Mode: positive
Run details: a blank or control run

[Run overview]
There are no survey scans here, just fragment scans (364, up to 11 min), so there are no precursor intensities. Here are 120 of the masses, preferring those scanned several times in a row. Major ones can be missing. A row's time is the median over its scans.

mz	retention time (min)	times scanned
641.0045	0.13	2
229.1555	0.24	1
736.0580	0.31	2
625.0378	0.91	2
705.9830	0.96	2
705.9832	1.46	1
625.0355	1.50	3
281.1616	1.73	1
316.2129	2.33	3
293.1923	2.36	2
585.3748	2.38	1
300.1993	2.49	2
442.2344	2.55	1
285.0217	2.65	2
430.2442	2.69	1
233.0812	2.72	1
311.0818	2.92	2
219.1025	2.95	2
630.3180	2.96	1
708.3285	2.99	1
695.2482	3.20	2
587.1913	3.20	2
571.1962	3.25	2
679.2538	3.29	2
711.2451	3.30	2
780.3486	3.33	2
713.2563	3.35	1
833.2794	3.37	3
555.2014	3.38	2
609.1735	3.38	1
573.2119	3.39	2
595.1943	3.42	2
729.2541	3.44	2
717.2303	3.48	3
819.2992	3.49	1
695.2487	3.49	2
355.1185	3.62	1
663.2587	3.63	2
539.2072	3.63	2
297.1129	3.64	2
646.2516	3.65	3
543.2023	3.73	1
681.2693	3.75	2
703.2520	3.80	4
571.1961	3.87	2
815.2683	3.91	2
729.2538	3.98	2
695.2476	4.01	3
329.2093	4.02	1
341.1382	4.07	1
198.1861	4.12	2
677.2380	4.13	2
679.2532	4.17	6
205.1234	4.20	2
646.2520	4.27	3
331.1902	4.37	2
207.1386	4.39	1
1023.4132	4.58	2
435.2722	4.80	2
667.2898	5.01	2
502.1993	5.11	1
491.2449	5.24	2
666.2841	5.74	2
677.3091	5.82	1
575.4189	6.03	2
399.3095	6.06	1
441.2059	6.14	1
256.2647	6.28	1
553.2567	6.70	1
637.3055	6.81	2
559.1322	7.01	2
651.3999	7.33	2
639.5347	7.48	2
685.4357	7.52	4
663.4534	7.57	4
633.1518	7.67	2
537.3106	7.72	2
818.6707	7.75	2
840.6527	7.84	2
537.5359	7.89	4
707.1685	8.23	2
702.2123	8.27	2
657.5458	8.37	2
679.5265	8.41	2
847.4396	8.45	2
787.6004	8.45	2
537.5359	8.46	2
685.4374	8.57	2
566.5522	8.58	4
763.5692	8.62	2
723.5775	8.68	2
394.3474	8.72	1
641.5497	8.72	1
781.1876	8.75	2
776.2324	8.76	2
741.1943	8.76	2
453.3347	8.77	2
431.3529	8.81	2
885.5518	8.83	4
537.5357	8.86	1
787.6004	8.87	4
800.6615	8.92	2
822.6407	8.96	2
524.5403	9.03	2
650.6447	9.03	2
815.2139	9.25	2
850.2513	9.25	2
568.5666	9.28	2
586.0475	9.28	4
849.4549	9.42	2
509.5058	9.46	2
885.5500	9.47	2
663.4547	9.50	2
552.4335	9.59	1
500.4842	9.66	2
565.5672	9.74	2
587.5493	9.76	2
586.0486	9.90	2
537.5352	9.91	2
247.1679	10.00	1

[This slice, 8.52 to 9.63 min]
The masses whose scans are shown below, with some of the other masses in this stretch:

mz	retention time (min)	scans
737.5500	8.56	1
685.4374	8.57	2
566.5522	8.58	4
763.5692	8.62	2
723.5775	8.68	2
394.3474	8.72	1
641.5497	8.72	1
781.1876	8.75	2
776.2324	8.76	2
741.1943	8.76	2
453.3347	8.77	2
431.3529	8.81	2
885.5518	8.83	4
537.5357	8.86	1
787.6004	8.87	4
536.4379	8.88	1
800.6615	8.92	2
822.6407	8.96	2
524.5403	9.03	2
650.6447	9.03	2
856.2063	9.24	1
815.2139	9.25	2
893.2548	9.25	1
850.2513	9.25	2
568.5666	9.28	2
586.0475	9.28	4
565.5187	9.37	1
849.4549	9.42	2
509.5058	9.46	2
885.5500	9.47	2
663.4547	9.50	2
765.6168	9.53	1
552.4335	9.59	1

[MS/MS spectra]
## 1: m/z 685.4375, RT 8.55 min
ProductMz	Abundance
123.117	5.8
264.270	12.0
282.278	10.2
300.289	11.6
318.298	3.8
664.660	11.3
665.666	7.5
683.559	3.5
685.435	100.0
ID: Composition C42H63NaO4P+; not identified further. This ion alone may not settle the call.

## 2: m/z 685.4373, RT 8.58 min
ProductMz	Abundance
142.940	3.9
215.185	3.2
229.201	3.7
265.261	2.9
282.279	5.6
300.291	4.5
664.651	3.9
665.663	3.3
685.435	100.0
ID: Composition C42H63NaO4P+; not identified further. This ion alone may not settle the call.

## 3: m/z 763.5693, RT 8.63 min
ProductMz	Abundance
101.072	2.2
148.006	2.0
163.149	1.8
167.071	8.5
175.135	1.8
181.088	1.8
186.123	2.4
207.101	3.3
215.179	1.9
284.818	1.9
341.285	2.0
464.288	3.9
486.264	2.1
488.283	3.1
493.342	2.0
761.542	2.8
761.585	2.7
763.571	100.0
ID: Low-mass fragments fit 167.071 C9H11O3+, 163.149 C12H19+. Formula: undetermined. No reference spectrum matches.

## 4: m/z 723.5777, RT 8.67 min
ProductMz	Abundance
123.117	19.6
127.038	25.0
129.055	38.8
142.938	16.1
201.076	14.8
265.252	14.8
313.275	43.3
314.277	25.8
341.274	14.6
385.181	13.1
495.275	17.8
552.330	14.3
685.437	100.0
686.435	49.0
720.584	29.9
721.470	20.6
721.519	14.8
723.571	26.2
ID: Tentative composition C43H79O8+. Much of the strong signal is not assigned to this ion.

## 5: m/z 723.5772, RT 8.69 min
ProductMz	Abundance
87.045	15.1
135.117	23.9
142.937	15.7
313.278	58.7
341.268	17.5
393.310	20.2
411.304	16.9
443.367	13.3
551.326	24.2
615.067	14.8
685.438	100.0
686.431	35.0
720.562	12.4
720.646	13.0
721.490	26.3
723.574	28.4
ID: Low-mass fragments fit 135.117 C10H15+, 87.045 C4H7O2+. Formula: undetermined. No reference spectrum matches.

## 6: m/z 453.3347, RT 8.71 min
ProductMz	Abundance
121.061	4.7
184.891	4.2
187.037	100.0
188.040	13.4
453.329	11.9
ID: Tentative composition C28H46NaO3+. This ion alone may not settle the call. Confidence 0.70.
Annotated peaks:
- 187.037 C9H8NaO3+

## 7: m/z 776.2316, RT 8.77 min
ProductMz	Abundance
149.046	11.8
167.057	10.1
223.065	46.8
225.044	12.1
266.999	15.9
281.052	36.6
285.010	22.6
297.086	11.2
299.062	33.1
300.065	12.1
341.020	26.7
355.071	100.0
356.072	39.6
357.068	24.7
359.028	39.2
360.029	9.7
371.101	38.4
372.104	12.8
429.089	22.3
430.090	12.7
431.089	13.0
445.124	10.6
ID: Low-mass fragments fit 167.057 C6H7N4O2+, 149.046 C6H5N4O+. Formula: undetermined. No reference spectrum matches.

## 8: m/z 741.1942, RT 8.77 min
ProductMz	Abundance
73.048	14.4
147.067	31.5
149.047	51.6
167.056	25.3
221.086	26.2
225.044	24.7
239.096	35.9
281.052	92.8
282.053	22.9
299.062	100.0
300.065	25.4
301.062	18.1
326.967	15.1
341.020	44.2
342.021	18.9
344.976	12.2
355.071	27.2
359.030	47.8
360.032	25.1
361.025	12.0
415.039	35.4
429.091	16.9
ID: Low-mass fragments fit 167.056 C6H7N4O2+, 147.067 C7H7N4+. Formula: undetermined. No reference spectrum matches.

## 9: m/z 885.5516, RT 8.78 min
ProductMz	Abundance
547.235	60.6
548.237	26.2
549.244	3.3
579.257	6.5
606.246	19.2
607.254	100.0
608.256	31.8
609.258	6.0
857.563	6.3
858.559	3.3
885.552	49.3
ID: Likely formula C55H72N4O6 ([M+H]+, ion C55H73N4O6+). Confidence 0.90.
Annotated peaks:
- 547.235 C33H31N4O4+
- 606.246 C35H34N4O6+•
- 607.254 C35H35N4O6+
- 885.552 C55H73N4O6+ precursor

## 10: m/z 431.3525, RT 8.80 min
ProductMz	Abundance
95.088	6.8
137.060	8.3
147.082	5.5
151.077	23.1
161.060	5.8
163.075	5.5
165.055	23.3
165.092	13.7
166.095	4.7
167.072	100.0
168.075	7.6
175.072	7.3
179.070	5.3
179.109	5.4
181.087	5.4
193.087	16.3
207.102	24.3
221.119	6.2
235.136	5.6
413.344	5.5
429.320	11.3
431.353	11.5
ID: Composition C28H47O3+; not identified further. A better scan would help confirm this.

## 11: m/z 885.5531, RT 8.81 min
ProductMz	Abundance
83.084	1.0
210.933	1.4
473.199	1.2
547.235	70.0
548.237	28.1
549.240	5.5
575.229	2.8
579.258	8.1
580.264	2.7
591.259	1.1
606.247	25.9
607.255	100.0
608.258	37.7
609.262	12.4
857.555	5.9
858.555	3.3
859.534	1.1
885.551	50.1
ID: Likely formula C55H72N4O6 ([M+H]+, ion C55H73N4O6+). Confidence 0.90. Likely class: Tetrapyrroles and derivatives.
Annotated peaks:
- 547.235 C33H31N4O4+
- 606.247 C35H34N4O6+•
- 607.255 C35H35N4O6+
- 885.551 C55H73N4O6+ precursor

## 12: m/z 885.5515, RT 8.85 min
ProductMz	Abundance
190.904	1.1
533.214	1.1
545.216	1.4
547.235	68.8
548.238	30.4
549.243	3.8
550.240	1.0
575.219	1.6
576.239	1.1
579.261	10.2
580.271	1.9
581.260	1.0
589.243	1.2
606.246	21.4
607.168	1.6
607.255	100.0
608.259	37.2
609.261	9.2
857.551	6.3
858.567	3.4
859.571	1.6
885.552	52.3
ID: Likely formula C55H72N4O6 ([M+H]+, ion C55H73N4O6+). Confidence 0.90. Likely class: Tetrapyrroles and derivatives.
Annotated peaks:
- 547.235 C33H31N4O4+
- 579.261 C34H35N4O5+
- 606.246 C35H34N4O6+•
- 607.255 C35H35N4O6+
- 885.552 C55H73N4O6+ precursor

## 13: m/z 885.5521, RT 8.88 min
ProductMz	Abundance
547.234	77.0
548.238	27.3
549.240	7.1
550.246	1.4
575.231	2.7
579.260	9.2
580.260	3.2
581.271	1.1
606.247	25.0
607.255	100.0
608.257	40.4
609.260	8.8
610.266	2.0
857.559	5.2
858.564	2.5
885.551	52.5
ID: Likely formula C55H72N4O6 ([M+H]+, ion C55H73N4O6+). Confidence 0.90. Likely class: Tetrapyrroles and derivatives.
Annotated peaks:
- 547.234 C33H31N4O4+
- 579.260 C34H35N4O5+
- 606.247 C35H34N4O6+•
- 607.255 C35H35N4O6+
- 857.559 C54H73N4O5+ (loss of CO)
- 885.551 C55H73N4O6+ precursor

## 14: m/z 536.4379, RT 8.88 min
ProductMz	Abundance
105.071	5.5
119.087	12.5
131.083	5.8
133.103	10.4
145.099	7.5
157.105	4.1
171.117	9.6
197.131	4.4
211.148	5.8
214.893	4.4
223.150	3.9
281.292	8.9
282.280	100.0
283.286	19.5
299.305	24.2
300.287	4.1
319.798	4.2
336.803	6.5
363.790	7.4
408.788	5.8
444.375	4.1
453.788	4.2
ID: Low-mass fragments fit 171.117 C13H15+, 105.071 C8H9+. Formula: undetermined. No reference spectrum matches.

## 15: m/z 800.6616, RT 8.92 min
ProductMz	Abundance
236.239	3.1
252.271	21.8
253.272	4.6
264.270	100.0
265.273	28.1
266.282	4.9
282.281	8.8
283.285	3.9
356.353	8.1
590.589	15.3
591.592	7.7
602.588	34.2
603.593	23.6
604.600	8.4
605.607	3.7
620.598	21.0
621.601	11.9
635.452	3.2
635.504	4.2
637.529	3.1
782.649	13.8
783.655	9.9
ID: Composition C46H90NO9+; not identified further.

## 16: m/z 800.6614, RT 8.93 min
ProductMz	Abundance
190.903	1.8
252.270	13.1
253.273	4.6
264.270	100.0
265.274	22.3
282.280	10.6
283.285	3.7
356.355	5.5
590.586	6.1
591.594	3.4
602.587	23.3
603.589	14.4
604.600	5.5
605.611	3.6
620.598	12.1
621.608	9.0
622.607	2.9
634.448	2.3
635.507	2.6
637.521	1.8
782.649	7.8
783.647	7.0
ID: Composition C46H90NO9+; not identified further.

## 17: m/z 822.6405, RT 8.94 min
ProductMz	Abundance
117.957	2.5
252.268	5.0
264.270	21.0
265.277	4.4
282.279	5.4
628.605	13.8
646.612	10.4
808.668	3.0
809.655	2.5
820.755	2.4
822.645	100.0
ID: Likely the lipid HexCer 40:1;O3 (C46H89NO9, [M+Na]+). This ion alone may not settle the call. Confidence 0.78.
Annotated peaks:
- 252.268 C17H34N+
- 264.270 C18H34N+
- 282.279 C18H36NO+
- 628.605 C42H78NO2+
- 646.612 C40H81NNaO3+
- 822.645 C46H89NNaO9+ precursor

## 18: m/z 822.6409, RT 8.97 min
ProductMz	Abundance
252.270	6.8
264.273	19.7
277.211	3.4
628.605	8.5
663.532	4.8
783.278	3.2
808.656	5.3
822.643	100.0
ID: Tentative composition C46H89NNaO9+. This ion alone may not settle the call.

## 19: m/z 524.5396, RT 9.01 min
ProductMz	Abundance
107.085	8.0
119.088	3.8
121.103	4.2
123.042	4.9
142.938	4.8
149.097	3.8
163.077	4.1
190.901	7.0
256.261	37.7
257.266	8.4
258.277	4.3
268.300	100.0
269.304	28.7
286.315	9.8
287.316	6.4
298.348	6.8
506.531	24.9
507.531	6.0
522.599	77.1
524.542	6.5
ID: Neutral losses: H2O to 506.531. Low-mass fragments fit 107.085 C8H11+. Formula: undetermined. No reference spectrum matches.

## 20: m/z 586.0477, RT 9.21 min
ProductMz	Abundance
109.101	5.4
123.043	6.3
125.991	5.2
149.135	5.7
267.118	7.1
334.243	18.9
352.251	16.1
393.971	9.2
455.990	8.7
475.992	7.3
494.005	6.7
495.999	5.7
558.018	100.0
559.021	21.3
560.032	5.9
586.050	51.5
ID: Neutral losses: C2H4 to 558.018. Low-mass fragments fit 109.101 C8H13+. Formula: undetermined. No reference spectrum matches.

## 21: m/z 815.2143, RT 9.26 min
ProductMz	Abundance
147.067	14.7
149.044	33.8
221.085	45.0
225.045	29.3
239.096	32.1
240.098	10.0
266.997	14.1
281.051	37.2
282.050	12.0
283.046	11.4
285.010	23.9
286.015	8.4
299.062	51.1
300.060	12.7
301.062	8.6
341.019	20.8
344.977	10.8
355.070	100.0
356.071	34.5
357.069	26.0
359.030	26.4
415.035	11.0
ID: Low-mass fragments fit 147.067 C7H7N4+. Formula: undetermined. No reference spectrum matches.

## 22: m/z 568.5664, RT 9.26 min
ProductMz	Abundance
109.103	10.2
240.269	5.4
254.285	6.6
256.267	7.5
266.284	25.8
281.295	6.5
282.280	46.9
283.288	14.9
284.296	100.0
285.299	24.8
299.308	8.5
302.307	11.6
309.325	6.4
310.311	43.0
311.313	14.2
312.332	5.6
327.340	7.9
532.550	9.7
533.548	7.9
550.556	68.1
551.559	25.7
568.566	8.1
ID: Likely the lipid Cer 36:0;O2 (C36H73NO3, [M+H]+). Confidence 0.86.
Annotated peaks:
- 240.269 C16H34N+
- 254.285 C17H36N+
- 266.284 C18H36N+
- 282.280 C18H36NO+
- 284.296 C18H38NO+
- 302.307 C18H40NO2+
- 310.311 C20H40NO+
- 550.556 C36H72NO2+ (loss of H2O)
- 568.566 C36H74NO3+ precursor

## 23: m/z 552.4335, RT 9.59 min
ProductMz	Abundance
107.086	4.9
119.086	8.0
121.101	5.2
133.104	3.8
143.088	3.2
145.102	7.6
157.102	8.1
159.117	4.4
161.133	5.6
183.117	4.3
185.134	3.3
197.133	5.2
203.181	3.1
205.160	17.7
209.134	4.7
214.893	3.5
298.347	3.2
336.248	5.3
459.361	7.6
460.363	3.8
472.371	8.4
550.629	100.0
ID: Low-mass fragments fit 157.102 C12H13+, 145.102 C11H13+, 121.101 C9H13+, 119.086 C9H11+. Formula: undetermined. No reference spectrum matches.

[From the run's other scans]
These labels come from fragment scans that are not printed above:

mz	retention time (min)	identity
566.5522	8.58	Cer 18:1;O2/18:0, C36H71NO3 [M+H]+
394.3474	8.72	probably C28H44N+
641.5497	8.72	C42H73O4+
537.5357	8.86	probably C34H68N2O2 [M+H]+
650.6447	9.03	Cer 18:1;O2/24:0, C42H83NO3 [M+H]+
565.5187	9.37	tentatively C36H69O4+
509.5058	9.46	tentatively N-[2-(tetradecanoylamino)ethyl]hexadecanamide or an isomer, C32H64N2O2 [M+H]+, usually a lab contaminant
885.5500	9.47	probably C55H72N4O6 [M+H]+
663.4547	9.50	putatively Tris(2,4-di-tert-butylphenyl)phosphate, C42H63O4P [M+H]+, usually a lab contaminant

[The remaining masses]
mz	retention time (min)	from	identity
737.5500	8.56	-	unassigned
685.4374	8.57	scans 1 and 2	probably C42H63NaO4P+
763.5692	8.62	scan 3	unassigned
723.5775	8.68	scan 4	tentatively C43H79O8+ (the spectrum may be mixed)
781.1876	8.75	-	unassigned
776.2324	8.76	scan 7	unassigned
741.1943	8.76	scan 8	unassigned
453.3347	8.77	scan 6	tentatively C28H46NaO3+
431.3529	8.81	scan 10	probably C28H47O3+
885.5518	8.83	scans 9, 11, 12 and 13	probably C55H72N4O6 [M+H]+
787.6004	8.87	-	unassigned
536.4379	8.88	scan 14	unassigned
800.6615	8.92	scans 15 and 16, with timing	probably [M+H]+ of the molecule that gives 822.6407 (likely HexCer 40:1;O3)
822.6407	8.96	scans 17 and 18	likely HexCer 40:1;O3, C46H89NO9 [M+Na]+
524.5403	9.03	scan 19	unassigned
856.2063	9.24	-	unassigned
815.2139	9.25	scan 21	unassigned
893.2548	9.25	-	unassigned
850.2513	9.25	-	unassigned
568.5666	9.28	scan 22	likely Cer 36:0;O2, C36H73NO3 [M+H]+
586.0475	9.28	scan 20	unassigned
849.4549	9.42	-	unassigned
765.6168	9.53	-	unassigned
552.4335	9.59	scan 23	unassigned

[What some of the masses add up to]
- At 8.96 min, 2 masses probably come from one molecule, likely HexCer 40:1;O3 (C46H89NO9): 822.6407 [M+Na]+ and 800.6615 [M+H]+.